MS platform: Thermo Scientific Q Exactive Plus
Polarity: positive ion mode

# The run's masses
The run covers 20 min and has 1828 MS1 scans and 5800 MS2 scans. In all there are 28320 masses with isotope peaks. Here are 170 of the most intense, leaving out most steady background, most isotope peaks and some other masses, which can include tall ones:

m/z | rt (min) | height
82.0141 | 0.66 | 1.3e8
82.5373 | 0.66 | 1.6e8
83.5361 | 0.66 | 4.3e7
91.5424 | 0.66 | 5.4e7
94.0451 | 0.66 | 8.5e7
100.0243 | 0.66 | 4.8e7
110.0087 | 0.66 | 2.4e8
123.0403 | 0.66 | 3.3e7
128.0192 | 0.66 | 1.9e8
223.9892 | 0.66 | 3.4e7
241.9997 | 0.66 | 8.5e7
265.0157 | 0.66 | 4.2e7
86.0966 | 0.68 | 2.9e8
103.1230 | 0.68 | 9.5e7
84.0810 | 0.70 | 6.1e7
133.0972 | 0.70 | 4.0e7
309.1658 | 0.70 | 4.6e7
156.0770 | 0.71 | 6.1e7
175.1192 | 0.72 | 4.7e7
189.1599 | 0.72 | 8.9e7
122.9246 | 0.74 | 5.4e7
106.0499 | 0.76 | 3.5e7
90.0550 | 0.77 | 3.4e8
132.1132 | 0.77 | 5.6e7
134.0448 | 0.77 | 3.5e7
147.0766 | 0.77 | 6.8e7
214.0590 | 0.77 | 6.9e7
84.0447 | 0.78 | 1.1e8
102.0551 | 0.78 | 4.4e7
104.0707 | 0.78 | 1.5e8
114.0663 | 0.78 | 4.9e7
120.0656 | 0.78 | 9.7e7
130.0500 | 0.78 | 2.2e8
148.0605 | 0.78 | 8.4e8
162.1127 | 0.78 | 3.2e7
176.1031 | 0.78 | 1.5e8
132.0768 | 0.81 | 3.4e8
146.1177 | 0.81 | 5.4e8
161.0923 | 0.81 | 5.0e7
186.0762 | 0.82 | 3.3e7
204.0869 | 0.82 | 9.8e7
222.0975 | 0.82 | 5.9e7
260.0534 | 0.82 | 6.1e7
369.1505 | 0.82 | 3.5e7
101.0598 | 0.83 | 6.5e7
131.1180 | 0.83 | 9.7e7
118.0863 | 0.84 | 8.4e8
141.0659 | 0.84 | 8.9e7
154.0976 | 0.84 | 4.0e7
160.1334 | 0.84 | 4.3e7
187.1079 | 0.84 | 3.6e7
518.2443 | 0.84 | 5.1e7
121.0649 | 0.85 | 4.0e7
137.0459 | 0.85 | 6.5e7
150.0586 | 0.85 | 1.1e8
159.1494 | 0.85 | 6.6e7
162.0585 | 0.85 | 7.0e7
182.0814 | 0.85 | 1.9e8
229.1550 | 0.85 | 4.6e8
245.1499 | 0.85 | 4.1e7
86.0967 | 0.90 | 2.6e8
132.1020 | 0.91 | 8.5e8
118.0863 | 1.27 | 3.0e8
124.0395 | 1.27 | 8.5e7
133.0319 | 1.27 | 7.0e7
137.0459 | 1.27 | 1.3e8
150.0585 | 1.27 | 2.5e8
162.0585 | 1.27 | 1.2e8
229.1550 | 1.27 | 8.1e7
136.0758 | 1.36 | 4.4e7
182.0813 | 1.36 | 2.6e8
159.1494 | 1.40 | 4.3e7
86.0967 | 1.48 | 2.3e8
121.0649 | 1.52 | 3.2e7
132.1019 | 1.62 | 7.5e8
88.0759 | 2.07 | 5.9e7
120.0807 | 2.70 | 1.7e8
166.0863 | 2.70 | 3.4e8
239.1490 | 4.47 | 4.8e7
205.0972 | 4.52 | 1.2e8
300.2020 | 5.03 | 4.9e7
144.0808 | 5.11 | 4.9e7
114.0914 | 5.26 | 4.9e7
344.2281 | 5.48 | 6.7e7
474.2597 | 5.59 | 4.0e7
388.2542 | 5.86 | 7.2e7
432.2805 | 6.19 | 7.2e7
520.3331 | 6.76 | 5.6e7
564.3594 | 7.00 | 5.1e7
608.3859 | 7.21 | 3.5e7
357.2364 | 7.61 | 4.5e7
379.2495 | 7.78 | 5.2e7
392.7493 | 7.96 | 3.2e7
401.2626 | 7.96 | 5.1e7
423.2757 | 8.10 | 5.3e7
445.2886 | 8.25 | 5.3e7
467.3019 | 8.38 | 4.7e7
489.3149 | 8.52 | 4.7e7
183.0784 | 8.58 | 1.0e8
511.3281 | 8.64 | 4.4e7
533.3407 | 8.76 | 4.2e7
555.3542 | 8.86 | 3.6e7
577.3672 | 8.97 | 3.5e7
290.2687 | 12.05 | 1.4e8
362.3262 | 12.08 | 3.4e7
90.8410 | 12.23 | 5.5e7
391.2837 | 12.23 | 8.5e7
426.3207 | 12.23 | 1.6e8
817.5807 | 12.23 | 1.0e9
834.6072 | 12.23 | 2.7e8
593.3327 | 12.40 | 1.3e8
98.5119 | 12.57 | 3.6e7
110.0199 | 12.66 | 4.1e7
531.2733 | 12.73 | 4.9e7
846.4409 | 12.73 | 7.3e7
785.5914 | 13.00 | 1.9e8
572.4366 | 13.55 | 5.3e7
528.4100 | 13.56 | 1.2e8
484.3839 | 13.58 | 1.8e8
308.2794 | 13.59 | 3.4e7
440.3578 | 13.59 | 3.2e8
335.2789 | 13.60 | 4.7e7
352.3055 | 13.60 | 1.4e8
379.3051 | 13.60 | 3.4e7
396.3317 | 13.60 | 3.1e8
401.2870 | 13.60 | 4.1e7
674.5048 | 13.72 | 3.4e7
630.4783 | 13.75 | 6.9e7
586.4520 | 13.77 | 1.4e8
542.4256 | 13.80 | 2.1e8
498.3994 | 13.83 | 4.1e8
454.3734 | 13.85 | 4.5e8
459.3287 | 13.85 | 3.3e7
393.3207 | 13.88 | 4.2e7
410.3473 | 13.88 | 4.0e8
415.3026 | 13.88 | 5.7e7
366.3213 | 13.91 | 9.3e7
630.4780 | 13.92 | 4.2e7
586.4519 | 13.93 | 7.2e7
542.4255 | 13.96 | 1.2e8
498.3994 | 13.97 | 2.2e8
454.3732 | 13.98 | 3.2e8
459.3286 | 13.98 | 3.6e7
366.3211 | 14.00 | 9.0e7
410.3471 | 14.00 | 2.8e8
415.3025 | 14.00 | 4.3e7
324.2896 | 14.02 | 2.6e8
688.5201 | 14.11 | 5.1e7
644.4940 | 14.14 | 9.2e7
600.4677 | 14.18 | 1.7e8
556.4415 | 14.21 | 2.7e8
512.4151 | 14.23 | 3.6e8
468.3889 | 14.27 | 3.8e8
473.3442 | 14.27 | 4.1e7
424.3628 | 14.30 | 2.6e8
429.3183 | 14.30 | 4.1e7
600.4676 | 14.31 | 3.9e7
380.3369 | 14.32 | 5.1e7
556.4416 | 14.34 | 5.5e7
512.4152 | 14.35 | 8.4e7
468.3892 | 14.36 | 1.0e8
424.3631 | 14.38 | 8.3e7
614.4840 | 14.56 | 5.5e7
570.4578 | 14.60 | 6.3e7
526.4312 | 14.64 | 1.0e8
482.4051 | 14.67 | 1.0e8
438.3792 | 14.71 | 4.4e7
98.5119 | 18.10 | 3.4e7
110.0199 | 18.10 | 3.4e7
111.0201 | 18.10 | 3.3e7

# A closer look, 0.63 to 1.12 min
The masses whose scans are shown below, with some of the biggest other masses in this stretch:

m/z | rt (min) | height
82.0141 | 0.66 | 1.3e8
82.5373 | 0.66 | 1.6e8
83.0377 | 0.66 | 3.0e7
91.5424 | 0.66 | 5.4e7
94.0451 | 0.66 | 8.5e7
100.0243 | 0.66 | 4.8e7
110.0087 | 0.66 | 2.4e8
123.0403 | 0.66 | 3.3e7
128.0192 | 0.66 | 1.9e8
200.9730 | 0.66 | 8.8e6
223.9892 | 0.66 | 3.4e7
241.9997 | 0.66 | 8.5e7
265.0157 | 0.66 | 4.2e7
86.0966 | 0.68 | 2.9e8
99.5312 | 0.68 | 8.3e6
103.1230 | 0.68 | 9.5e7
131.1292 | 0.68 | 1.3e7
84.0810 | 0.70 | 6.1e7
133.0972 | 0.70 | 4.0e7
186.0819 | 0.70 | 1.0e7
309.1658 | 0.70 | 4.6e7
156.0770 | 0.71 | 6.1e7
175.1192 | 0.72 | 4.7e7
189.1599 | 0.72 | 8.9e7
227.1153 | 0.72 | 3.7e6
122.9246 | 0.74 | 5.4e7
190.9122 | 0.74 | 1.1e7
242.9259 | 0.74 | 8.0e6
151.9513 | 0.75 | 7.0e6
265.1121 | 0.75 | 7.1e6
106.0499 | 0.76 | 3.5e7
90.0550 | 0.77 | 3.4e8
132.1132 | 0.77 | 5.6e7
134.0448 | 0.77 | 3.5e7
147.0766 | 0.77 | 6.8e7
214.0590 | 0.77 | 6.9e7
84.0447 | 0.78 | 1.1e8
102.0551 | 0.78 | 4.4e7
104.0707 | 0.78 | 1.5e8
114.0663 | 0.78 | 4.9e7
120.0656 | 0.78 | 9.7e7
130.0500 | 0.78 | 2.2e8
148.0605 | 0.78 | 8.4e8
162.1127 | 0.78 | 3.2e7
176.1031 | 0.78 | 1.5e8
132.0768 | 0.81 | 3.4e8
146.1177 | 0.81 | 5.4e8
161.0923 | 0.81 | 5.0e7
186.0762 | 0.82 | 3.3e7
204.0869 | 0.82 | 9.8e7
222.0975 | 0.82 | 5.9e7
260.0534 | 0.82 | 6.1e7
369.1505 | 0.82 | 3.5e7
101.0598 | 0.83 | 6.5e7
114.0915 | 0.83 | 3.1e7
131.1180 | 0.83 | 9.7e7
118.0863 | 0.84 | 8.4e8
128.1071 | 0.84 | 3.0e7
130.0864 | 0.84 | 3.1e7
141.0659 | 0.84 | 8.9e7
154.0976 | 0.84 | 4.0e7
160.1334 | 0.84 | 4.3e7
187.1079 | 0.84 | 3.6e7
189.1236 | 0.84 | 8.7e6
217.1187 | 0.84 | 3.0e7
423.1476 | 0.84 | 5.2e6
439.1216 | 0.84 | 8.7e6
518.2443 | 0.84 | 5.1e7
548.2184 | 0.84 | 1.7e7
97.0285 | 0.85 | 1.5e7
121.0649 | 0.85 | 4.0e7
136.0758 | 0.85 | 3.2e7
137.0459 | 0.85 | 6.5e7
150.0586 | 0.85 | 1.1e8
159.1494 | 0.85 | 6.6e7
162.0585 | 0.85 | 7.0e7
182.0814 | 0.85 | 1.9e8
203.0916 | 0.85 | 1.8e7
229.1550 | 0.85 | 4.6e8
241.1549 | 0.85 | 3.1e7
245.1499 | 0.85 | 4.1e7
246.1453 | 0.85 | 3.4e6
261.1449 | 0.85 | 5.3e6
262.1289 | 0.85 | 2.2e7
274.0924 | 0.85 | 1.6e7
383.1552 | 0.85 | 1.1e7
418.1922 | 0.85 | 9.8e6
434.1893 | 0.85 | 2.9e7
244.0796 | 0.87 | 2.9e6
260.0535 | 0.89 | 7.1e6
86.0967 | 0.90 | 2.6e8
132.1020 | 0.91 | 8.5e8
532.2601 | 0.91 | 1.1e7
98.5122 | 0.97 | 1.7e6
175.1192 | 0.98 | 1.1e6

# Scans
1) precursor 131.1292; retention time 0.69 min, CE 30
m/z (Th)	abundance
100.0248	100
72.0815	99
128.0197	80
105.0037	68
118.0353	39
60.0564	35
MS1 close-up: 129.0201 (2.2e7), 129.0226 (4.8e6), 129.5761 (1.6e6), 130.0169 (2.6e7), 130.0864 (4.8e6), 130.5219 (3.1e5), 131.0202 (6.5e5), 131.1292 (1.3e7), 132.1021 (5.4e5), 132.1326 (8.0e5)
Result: Ion formula probably C5H15N4+. Much of the strong signal is not assigned to this ion.

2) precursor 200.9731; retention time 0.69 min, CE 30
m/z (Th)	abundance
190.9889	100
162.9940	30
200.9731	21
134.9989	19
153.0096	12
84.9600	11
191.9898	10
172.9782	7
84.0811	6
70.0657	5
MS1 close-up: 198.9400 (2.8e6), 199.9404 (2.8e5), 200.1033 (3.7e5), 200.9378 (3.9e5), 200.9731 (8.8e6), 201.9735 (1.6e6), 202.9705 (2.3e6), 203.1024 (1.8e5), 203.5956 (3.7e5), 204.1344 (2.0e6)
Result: Likely magnesium adduct ion: MgC8H3NO2S+. (p = 0.62)

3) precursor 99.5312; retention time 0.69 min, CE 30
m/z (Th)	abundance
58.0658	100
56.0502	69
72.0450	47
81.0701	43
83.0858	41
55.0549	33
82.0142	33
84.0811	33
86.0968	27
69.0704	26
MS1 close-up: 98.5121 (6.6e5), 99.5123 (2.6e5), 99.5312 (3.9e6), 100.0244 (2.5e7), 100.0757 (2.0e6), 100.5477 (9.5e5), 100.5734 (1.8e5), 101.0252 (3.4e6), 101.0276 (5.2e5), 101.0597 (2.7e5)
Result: Unassigned. The spectrum may be mixed.

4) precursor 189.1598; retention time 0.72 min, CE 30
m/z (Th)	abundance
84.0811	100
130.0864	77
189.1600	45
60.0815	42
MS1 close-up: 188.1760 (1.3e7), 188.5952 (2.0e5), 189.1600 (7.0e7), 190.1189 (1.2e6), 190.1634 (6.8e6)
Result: Putatively Nepsilon,nepsilon,nepsilon-trimethyllysine (C9H20N2O2, [M+H]+): C(CC[N+](C)(C)C)CC(N)C(=O)[O-].
Peak assignments:
60.0815: C3H10N+ protonated trimethylamine
84.0811: C5H10N+
130.0864: C6H12NO2+
189.1600: precursor

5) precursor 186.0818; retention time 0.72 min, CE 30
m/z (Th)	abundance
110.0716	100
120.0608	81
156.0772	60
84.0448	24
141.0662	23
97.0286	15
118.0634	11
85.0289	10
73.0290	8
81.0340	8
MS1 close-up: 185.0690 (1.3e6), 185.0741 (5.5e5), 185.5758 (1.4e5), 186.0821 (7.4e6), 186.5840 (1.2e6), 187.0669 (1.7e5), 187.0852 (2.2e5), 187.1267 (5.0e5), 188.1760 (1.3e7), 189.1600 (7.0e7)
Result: Reads as multiply charged ion. Another ion of the same compound would help confirm this. (p = 0.90)

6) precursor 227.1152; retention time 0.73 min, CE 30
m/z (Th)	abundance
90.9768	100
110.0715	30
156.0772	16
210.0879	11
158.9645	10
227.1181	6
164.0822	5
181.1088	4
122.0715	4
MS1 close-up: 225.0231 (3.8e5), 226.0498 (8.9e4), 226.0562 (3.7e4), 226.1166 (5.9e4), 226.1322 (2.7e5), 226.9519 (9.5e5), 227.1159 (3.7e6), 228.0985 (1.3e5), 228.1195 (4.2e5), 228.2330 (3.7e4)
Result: Comes out with scan 4, and the two masses fit one molecule, C9H20N2O2, as [M+H]+ there and [M+K]+ here. From this scan alone: Ion formula probably C9H15N4O3+. This scan alone may not settle the call. Much of the strong signal is not assigned to this ion.

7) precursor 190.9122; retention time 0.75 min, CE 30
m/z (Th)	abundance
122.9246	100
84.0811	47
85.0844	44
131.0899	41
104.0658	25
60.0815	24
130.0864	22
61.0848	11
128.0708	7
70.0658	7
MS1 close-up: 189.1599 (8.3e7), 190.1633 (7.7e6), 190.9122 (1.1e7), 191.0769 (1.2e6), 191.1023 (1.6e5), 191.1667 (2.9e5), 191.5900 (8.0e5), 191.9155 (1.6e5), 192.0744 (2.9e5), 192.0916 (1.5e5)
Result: Likely salt cluster ion: C2H2O4NaK2+. This scan alone may not settle the call. (p = 0.95) The spectrum may be mixed.

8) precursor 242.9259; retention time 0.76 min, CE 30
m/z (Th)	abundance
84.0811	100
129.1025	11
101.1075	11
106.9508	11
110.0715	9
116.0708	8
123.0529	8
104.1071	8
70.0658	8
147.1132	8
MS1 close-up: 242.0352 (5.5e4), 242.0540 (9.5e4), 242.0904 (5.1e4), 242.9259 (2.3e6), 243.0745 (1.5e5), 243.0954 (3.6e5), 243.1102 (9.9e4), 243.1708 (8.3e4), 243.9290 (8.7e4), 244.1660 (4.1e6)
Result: Reads as inorganic or metal-containing ion. This scan alone may not settle the call. (p = 0.78)

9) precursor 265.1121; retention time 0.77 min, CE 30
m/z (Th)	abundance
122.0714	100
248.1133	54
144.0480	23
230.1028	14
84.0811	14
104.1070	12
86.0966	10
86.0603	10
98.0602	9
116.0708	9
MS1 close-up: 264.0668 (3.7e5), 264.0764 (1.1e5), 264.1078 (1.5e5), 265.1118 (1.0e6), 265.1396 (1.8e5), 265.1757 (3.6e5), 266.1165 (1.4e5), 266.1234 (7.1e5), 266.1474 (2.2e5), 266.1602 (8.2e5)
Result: The ion is C12H17N4OS+. (p = 0.98). Class: Diazines. This scan alone may not settle the call.
Peak assignments:
84.0811: C5H10N+
86.0603: C4H8NO+
86.0966: C5H12N+
98.0602: C5H8NO+
122.0714: C6H8N3+
144.0480: C6H10NOS+

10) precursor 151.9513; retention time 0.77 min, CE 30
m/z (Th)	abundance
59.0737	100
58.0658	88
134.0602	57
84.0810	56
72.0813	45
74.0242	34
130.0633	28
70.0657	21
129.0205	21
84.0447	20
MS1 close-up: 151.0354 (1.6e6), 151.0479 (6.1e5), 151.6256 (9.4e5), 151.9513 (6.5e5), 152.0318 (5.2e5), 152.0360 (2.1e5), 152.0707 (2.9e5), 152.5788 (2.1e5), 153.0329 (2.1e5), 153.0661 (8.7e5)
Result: Unassigned. The spectrum may be mixed.

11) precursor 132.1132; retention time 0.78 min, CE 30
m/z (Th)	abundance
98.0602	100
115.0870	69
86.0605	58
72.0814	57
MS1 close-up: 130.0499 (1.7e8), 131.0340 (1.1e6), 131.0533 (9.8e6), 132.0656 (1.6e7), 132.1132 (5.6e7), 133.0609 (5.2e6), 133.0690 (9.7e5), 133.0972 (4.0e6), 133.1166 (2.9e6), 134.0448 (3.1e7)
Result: C5H14N3O+; most likely C5H13N3O as [M+H]+. No structure assigned. (p = 0.88).
Possible structures for C5H13N3O [M+H]+ (probability):
N-carbamoylputrescine, NCCCCNC(N)=O, p=0.42
3-amino-N-(2-aminoethyl)propanamide, NCCNC(=O)CCN (in silico), p=0.04
something else, p=0.54
Peak assignments:
72.0814: C4H10N+
86.0605: C4H8NO+
115.0870: C5H11N2O+

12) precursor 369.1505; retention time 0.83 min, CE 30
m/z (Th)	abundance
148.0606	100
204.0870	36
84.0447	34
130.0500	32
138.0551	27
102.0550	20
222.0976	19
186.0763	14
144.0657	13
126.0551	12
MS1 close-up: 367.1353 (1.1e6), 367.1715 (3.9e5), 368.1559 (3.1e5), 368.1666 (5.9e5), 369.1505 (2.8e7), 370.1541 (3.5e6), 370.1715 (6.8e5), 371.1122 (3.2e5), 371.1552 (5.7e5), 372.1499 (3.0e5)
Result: Ion formula probably C13H25N2O10+. (p = 0.50).
Peak assignments:
84.0447: C4H6NO+
102.0550: C4H8NO2+
126.0551: C6H8NO2+
130.0500: C5H8NO3+
138.0551: C7H8NO2+
144.0657: C6H10NO3+
148.0606: C5H10NO4+
186.0763: C8H12NO4+
204.0870: C8H14NO5+
222.0976: C8H16NO6+

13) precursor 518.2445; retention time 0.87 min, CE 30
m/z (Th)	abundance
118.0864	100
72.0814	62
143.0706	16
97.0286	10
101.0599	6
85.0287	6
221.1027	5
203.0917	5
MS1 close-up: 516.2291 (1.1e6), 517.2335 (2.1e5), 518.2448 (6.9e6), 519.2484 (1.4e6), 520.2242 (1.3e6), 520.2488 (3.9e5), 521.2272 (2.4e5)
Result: Level 4: C20H40NO14+.
Peak assignments:
85.0287: C4H5O2+
97.0286: C5H5O2+
101.0599: C5H9O2+
143.0706: C7H11O3+
203.0917: C9H15O5+
221.1027: C9H17O6+

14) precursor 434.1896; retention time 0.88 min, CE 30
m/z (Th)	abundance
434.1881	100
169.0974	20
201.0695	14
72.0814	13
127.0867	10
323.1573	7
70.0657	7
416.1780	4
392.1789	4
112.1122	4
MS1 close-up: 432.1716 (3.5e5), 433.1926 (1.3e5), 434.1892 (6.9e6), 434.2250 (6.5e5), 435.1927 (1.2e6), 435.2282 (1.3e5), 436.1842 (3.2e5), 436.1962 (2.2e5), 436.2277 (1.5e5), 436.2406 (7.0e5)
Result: C17H32N5O4S2+; most likely C17H31N5O4S2 as [M+H]+. No structure assigned. (p = 0.87). Class: Carboxylic acids and derivatives.
Peak assignments:
70.0657: C4H8N+
72.0814: C4H10N+
112.1122: C7H14N+
127.0867: C6H11N2O+
169.0974: C8H13N2O2+
323.1573: C12H27N4O2S2+
392.1789: C15H30N5O3S2+
416.1780: C17H30N5O3S2+
434.1881: precursor

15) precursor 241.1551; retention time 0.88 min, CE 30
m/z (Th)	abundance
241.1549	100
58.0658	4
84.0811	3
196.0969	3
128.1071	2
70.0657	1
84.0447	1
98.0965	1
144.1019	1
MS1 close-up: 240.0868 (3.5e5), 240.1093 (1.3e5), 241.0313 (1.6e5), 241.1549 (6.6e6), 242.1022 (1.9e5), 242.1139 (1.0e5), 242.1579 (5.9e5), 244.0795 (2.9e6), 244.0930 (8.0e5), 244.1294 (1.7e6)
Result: The ion is C12H21N2O3+. (p = 1.00). Class: Carboxylic acids and derivatives.
Peak assignments:
58.0658: C3H8N+
70.0657: C4H8N+
84.0447: C4H6NO+
84.0811: C5H10N+
98.0965: C6H12N+
128.1071: C7H14NO+
144.1019: C7H14NO2+
196.0969: C10H14NO3+
241.1549: precursor

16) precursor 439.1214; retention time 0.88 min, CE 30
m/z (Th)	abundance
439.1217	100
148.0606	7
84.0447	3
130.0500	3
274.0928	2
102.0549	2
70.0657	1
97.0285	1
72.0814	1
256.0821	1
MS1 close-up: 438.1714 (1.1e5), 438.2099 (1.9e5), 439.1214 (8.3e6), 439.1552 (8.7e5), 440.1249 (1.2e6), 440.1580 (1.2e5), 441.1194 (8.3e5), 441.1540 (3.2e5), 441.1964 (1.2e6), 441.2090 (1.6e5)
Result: Ranked ion formulas (unconfirmed): C14H24N4O10P+, score 0.12. Small ions: 130.0500 C5H8NO3+, 102.0549 C4H8NO2+, 97.0285 C5H5O2+, 84.0447 C4H6NO+, 72.0814 C4H10N+, 70.0657 C4H8N+.

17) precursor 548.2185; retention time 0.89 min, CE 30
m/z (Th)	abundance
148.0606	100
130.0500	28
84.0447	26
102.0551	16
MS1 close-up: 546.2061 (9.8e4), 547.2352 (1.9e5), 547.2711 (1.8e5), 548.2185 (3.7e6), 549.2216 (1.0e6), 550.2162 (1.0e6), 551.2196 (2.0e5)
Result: Ranked ion formulas (unconfirmed): C20H38NO16+, score 0.66; C24H40NO9P2+, score 0.29. Assuming C20H38NO16+: peaks explained: 148.0606 C5H10NO4+, 130.0500 C5H8NO3+, 102.0551 C4H8NO2+, 84.0447 C4H6NO+.

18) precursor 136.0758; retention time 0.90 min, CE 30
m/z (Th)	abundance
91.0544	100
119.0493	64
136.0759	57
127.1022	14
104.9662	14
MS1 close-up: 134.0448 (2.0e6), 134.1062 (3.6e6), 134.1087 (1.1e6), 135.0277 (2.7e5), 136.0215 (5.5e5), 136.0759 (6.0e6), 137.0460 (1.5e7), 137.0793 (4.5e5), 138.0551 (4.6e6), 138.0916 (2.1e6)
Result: The ion is C8H10NO+. Possibly formed in the source. (p = 1.00).
Peak assignments:
91.0544: C7H7+
119.0493: C8H7O+
136.0759: precursor

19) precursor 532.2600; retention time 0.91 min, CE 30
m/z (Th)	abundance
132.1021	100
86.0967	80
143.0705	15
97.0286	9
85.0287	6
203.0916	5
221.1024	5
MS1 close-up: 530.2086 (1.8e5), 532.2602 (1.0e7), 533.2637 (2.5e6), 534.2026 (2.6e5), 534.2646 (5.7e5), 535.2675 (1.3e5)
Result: Level 4: C21H42NO14+.
Peak assignments:
85.0287: C4H5O2+
97.0286: C5H5O2+
143.0705: C7H11O3+
203.0916: C9H15O5+
221.1024: C9H17O6+

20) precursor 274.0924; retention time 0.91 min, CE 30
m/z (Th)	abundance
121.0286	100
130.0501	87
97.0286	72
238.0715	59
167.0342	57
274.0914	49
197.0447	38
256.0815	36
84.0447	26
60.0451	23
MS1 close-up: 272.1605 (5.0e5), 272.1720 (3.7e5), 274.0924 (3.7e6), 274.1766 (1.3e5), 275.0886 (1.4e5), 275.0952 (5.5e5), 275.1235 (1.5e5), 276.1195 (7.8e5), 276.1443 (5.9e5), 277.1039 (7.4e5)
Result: The ion is C11H16NO7+. (p = 1.00).
Peak assignments:
60.0451: C2H6NO+
84.0447: C4H6NO+
97.0286: C5H5O2+
121.0286: C7H5O2+
130.0501: C5H8NO3+
167.0342: C8H7O4+
197.0447: C9H9O5+
238.0715: C11H12NO5+
256.0815: C11H14NO6+
274.0914: precursor

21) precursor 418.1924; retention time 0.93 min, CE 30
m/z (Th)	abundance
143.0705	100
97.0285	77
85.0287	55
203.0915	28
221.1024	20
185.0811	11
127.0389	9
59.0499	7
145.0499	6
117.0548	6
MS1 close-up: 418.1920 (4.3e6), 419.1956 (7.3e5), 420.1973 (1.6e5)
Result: Level 3: related to the [M+NH4]+ ion of Palatinose, OCC1OC(OCC2OC(O)(CO)C(O)C2O)C(O)C(O)C1O, with +C3H6O (+58.0419 Da). Ion C15H32NO12+, neutral C15H28O12. The formula is firmer than the structure.
Peak assignments:
85.0287: C4H5O2+
97.0285: C5H5O2+
127.0389: C6H7O3+
143.0705: C7H11O3+
145.0499: C6H9O4+
185.0811: C9H13O4+
203.0915: C9H15O5+
221.1024: C9H17O6+

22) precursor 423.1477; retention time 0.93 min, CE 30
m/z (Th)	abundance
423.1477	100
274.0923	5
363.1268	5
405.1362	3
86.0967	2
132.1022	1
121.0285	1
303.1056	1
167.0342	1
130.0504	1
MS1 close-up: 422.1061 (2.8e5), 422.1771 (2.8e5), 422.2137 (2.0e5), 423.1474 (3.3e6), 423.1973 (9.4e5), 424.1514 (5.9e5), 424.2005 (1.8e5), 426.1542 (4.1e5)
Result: Elutes with scan 21, and together they fit one molecule, C15H28O12, as [M+NH4]+ there and [M+Na]+ here. Going by this scan only: Losses from the precursor: H2O to 405.1362, C2H4O2 to 363.1268. Small ions: 132.1022 C6H14NO2+, 130.0504 C5H8NO3+, 86.0967 C5H12N+.

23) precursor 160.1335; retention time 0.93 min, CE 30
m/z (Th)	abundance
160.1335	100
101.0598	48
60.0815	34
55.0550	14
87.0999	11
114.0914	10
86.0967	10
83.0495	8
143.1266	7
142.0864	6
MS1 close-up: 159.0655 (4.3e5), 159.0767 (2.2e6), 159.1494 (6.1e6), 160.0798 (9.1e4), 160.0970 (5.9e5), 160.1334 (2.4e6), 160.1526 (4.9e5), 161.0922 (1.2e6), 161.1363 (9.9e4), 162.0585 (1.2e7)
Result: The ion is C8H18NO2+. (p = 1.00).
Peak assignments:
55.0550: C4H7+
60.0815: C3H10N+
83.0495: C5H7O+
86.0967: C5H12N+
101.0598: C5H9O2+
114.0914: C6H12NO+
160.1335: precursor

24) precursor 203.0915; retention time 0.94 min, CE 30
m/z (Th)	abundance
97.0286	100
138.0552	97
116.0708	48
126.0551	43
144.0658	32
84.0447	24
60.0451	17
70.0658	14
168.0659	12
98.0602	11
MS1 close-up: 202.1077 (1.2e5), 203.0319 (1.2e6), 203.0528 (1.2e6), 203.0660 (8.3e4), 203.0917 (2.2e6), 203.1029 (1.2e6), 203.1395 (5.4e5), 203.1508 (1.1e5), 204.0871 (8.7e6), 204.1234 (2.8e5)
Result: Comes out with scan 21, which has this ion among its fragments, so it may be a piece broken off in the ion source. Going by this scan only: Small ions: 144.0658 C6H10NO3+, 138.0552 C7H8NO2+, 126.0551 C6H8NO2+, 98.0602 C5H8NO+, 97.0286 C5H5O2+, 84.0447 C4H6NO+, 70.0658 C4H8N+, 60.0451 C2H6NO+. The spectrum may be mixed.

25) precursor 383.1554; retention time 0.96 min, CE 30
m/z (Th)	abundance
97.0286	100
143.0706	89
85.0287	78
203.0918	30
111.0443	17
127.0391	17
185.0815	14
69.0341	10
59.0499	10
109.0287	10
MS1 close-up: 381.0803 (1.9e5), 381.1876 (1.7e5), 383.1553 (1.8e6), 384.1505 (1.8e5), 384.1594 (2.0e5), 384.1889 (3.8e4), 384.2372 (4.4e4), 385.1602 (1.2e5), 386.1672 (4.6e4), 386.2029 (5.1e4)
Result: Comes out with scan 21, and the two masses fit one molecule, C15H28O12, as [M+NH4]+ there and [M+H-H2O]+ here. The ion is then C15H27O11+.
Peak assignments:
59.0499: C3H7O+
69.0341: C4H5O+
85.0287: C4H5O2+
97.0286: C5H5O2+
109.0287: C6H5O2+
111.0443: C6H7O2+
127.0391: C6H7O3+
143.0706: C7H11O3+
185.0815: C9H13O4+
203.0918: C9H15O5+

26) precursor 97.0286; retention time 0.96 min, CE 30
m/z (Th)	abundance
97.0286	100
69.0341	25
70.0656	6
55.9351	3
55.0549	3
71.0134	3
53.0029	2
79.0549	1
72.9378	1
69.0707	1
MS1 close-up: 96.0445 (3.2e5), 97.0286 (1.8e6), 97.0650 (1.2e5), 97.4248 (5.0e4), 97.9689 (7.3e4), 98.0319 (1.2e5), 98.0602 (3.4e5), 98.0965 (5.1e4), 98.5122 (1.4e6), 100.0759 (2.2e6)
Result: Appears at about the same time as scan 21, whose fragments include this mass, so it may be a piece broken off in the ion source. From this scan alone: Losses from the precursor: CO to 69.0341. Small ions: 71.0134 C3H3O2+, 69.0341 C4H5O+.

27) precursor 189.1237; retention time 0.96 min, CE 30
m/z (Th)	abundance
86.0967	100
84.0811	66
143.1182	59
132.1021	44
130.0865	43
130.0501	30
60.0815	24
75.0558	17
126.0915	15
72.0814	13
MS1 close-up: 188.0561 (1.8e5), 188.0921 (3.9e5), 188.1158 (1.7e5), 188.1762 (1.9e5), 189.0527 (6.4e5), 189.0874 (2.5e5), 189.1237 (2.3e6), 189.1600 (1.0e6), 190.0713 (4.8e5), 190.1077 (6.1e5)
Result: Level 3: C8H16N2O3 | [M+H]+ | Gly-Ile or isomer | CCC(C)C(NC(=O)CN)C(=O)O.
Peak assignments:
72.0814: C4H10N+
75.0558: C2H7N2O+
84.0811: C5H10N+
86.0967: C5H12N+
126.0915: C7H12NO+
130.0501: C5H8NO3+
130.0865: C6H12NO2+
132.1021: C6H14NO2+
143.1182: C7H15N2O+

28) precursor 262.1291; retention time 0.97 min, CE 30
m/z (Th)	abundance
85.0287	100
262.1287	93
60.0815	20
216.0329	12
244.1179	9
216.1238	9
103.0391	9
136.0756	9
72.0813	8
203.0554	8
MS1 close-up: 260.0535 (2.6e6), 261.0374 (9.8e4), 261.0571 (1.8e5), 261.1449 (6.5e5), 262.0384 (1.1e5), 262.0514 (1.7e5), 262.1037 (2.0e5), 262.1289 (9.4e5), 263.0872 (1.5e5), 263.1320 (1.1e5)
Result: acylcarnitine; CAR 4:1;O2; C11H19NO6; [M+H]+.
Peak assignments:
60.0815: C3H10N+
72.0813: C4H10N+
85.0287: C4H5O2+
103.0391: C4H7O3+
136.0756: C8H10NO+
203.0554: C8H11O6+
216.1238: C10H18NO4+
244.1179: C11H18NO5+
262.1287: precursor

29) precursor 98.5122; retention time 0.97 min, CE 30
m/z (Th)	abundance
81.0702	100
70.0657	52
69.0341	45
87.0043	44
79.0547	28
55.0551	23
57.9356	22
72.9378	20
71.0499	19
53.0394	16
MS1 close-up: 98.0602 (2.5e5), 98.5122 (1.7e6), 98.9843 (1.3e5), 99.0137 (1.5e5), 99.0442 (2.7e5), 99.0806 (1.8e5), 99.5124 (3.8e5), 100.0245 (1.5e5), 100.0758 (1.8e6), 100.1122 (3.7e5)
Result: Unassigned.

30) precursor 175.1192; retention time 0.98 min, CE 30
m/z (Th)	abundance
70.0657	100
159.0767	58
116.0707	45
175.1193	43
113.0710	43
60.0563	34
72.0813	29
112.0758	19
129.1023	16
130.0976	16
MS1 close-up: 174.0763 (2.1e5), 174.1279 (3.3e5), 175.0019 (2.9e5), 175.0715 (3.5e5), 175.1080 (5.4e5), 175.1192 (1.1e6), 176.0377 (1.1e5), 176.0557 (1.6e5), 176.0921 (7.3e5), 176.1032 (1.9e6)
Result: Likely Arginine, NC(N)=NCCCC(N)C(=O)O (C6H14N4O2, [M+H]+). (p = 0.89) Class: Carboxylic acids and derivatives. The spectrum may be mixed.
Possible structures for C6H14N4O2 [M+H]+ (probability):
Arginine, NC(N)=NCCCC(N)C(=O)O, p=0.89
something else, p=0.11
Peak assignments:
70.0657: C4H8N+
72.0813: C4H10N+
113.0710: C5H9N2O+
116.0707: C5H10NO2+ from *CCCC(N)C(=O)O
130.0976: C5H12N3O+
175.1193: precursor

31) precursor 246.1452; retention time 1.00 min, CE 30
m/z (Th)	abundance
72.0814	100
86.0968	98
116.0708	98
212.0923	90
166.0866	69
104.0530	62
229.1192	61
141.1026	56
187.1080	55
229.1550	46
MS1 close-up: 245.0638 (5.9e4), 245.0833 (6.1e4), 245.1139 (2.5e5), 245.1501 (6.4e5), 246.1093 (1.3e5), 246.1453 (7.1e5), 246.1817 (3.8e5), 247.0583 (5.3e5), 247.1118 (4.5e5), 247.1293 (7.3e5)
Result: C10H20N3O4+; most likely C10H19N3O4 as [M+H]+. No structure assigned. (p = 0.99).
Possible structures for C10H19N3O4 [M+H]+ (probability):
Asparaginyl-Isoleucine, CCC(C)C(NC(=O)C(N)CC(N)=O)C(=O)O, p=0.25
Asn-Leu, CC(C)CC(NC(=O)C(N)CC(N)=O)C(=O)O, p=0.04
something else, p=0.71
Peak assignments:
72.0814: C4H10N+
86.0968: C5H12N+
116.0708: C5H10NO2+
141.1026: C7H13N2O+
166.0866: C9H12NO2+
187.1080: C8H15N2O3+
229.1192: C10H17N2O4+

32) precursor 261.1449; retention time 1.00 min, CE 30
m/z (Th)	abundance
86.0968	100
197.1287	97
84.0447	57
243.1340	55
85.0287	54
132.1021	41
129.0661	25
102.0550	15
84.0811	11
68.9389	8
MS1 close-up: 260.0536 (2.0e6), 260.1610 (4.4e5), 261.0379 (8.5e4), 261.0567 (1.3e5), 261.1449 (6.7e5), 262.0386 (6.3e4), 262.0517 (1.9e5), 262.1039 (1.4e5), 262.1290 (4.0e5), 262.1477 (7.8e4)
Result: C11H21N2O5+; most likely C11H20N2O5 as [M+H]+. No structure assigned. (p = 0.97). Class: Carboxylic acids and derivatives.
Possible structures for C11H20N2O5 [M+H]+ (probability):
Glu-Leu, CC(C)CC(NC(=O)C(N)CCC(=O)O)C(=O)O, p=0.09
glutamylisoleucine, CCC(C)C(NC(=O)C(N)CCC(=O)O)C(=O)O, p=0.09
something else, p=0.82
Peak assignments:
84.0447: C4H6NO+
84.0811: C5H10N+
85.0287: C4H5O2+
86.0968: C5H12N+
102.0550: C4H8NO2+
129.0661: C5H9N2O2+
132.1021: C6H14NO2+
197.1287: C10H17N2O2+
243.1340: C11H19N2O4+

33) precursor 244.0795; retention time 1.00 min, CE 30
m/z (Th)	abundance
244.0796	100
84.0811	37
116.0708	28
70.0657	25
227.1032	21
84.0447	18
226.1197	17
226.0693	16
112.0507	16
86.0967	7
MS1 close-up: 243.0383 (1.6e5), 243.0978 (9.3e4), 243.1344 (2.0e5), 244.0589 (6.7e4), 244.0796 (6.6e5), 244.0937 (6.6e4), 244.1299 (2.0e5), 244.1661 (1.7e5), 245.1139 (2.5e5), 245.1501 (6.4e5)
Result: C8H15NNaO6+; most likely C8H15NO6 as [M+Na]+. No structure assigned. (p = 0.83). Class: Organooxygen compounds.
Possible structures for C8H15NO6 [M+Na]+ (probability):
N-acetylglucosamine, CC(=O)NC1C(O)OC(CO)C(O)C1O, p=0.25
CN(C=O)C1C(O)OC(CO)C(O)C1O, p=0.14
N-Acetyl-D-Mannosamine, CC(=O)NC(C=O)C(O)C(O)C(O)CO, p=0.09
something else, p=0.52
Peak assignments:
70.0657: C4H8N+
84.0447: C4H6NO+
84.0811: C5H10N+
86.0967: C5H12N+
116.0708: C5H10NO2+
226.0693: C8H13NNaO5+
244.0796: precursor

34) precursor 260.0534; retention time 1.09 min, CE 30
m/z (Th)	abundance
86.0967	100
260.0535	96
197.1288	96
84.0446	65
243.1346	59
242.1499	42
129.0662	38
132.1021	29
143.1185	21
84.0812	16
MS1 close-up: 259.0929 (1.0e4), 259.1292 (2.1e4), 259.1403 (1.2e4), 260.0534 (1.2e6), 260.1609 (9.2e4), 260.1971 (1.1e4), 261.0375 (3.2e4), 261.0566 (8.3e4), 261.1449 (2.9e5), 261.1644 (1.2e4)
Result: Comes out with scan 33, and together they fit one molecule, C8H15NO6, as [M+Na]+ there and [M+K]+ here. That would make the ion C8H15KNO6+.

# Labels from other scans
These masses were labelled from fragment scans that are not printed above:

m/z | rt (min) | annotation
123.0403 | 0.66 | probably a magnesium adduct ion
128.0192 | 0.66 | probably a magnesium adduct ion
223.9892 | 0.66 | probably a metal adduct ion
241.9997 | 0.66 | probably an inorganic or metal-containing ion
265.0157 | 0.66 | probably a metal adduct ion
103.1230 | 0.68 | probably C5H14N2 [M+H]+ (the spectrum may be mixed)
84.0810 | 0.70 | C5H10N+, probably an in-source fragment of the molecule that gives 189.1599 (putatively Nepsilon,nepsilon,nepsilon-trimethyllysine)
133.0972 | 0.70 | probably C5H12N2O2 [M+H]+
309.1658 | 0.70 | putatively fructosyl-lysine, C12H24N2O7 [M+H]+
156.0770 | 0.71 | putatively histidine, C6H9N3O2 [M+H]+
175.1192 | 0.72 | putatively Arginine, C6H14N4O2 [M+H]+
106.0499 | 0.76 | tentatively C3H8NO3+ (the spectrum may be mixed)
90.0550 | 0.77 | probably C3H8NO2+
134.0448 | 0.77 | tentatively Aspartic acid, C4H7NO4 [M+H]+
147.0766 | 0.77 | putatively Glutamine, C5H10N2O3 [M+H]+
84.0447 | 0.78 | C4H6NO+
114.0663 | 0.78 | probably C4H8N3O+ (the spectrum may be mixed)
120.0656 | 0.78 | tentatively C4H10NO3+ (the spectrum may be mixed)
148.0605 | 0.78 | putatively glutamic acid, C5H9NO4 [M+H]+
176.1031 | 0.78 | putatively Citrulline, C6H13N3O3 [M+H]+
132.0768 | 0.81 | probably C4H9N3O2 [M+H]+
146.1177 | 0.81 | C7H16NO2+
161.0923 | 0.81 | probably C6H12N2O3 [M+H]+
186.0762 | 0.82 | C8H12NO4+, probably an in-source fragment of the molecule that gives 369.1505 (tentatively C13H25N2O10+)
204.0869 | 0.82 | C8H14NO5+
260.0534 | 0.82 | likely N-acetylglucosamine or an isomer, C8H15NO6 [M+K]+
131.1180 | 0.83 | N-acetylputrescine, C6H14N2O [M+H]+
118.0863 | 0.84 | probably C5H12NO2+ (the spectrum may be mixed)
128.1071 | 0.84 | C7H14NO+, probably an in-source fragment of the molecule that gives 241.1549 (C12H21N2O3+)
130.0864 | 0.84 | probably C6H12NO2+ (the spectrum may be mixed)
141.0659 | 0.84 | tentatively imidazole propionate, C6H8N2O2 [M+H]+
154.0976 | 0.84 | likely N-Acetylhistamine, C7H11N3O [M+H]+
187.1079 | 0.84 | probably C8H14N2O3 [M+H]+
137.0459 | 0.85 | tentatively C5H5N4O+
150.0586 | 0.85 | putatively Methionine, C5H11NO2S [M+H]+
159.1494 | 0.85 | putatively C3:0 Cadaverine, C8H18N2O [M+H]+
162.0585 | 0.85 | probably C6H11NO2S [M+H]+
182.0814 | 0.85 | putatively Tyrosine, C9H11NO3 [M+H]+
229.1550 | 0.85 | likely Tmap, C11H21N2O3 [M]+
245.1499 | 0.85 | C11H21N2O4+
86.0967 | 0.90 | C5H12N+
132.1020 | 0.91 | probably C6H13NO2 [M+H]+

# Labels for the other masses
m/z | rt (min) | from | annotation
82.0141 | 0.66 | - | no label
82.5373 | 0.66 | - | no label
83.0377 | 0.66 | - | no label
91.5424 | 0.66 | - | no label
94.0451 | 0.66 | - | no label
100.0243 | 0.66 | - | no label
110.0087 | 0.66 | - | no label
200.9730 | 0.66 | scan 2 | probably a magnesium adduct ion
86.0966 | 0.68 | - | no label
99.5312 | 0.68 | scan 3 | no label
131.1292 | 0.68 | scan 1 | tentatively C5H15N4+ (the spectrum may be mixed)
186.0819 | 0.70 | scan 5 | probably a multiply charged ion
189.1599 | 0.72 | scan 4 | putatively Nepsilon,nepsilon,nepsilon-trimethyllysine, C9H20N2O2 [M+H]+
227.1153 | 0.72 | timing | probably [M+K]+ of the molecule that gives 189.1599 (putatively Nepsilon,nepsilon,nepsilon-trimethyllysine)
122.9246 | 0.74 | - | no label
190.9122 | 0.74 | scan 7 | probably a salt cluster ion
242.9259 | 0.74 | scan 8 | probably an inorganic or metal-containing ion
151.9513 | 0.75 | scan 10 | no label
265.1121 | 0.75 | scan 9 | probably C12H17N4OS+
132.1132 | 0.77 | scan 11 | probably C5H13N3O [M+H]+
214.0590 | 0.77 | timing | probably [M+K]+ of the molecule that gives 176.1031 (putatively Citrulline)
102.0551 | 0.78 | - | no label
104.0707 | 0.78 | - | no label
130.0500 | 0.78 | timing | probably [M+H-H2O]+ of the molecule that gives 148.0605 (putatively glutamic acid)
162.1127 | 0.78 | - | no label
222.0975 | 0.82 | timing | probably [M+H]+ of the molecule that gives 260.0534 (likely N-acetylglucosamine or an isomer)
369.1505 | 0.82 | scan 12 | tentatively C13H25N2O10+
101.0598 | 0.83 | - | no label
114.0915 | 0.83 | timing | probably [M+H-NH3]+ of the molecule that gives 131.1180 (N-acetylputrescine)
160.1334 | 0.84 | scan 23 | C8H18NO2+
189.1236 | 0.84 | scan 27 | tentatively Gly-Ile or an isomer, C8H16N2O3 [M+H]+
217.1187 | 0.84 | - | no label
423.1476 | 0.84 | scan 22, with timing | probably [M+Na]+ of the molecule that gives 418.1922 (C15H28O12)
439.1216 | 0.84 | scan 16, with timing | probably [M+K]+ of the molecule that gives 418.1922 (C15H28O12)
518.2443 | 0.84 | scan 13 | C20H40NO14+
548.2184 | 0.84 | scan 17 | no label
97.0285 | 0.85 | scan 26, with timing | probably an in-source fragment of the molecule that gives 418.1922 (C15H28O12)
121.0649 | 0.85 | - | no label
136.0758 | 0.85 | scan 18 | C8H10NO+
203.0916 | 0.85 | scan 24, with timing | probably an in-source fragment of the molecule that gives 418.1922 (C15H28O12)
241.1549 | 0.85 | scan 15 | C12H21N2O3+
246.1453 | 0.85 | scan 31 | probably C10H19N3O4 [M+H]+
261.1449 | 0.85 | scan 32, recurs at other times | probably C11H20N2O5 [M+H]+ (perhaps background, or a peak's tail)
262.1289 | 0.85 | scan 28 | CAR 4:1;O2, C11H19NO6 [M+H]+
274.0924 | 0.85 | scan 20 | C11H16NO7+
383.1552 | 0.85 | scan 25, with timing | probably [M+H-H2O]+ of the molecule that gives 418.1922 (C15H28O12)
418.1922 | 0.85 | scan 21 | probably C15H28O12 [M+NH4]+
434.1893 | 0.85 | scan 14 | probably C17H31N5O4S2 [M+H]+
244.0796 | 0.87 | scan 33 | probably C8H15NO6 [M+Na]+
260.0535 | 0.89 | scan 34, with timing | probably [M+K]+ of the molecule that gives 244.0796 (C8H15NO6)
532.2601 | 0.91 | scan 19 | C21H42NO14+
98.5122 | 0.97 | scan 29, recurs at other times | no label (perhaps background, or a peak's tail)
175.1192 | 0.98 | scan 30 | likely Arginine, C6H14N4O2 [M+H]+ (the spectrum may be mixed)

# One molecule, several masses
- At 0.72 min, 3 masses probably come from one molecule, putatively Nepsilon,nepsilon,nepsilon-trimethyllysine (C9H20N2O2): 189.1599 [M+H]+, 227.1153 [M+K]+ and 84.0810 fragment.
- At 0.78 min, 2 masses probably come from one molecule, putatively glutamic acid (C5H9NO4): 148.0605 [M+H]+ and 130.0500 [M+H-H2O]+.
- At 0.78 min, 2 masses probably come from one molecule, putatively Citrulline (C6H13N3O3): 176.1031 [M+H]+ and 214.0590 [M+K]+.
- At 0.82 min, 2 masses probably come from one molecule, likely N-acetylglucosamine or an isomer (C8H15NO6): 260.0534 [M+K]+ and 222.0975 [M+H]+.
- At 0.83 min, 2 masses probably come from one molecule, N-acetylputrescine (C6H14N2O): 131.1180 [M+H]+ and 114.0915 [M+H-NH3]+.
- At 0.85 min, 6 masses probably come from one molecule, C15H28O12: 418.1922 [M+NH4]+, 423.1476 [M+Na]+, 439.1216 [M+K]+, 383.1552 [M+H-H2O]+, 97.0285 fragment and 203.0916 fragment.
- At 0.87 min, 2 masses probably come from one molecule, C8H15NO6: 244.0796 [M+Na]+ and 260.0535 [M+K]+.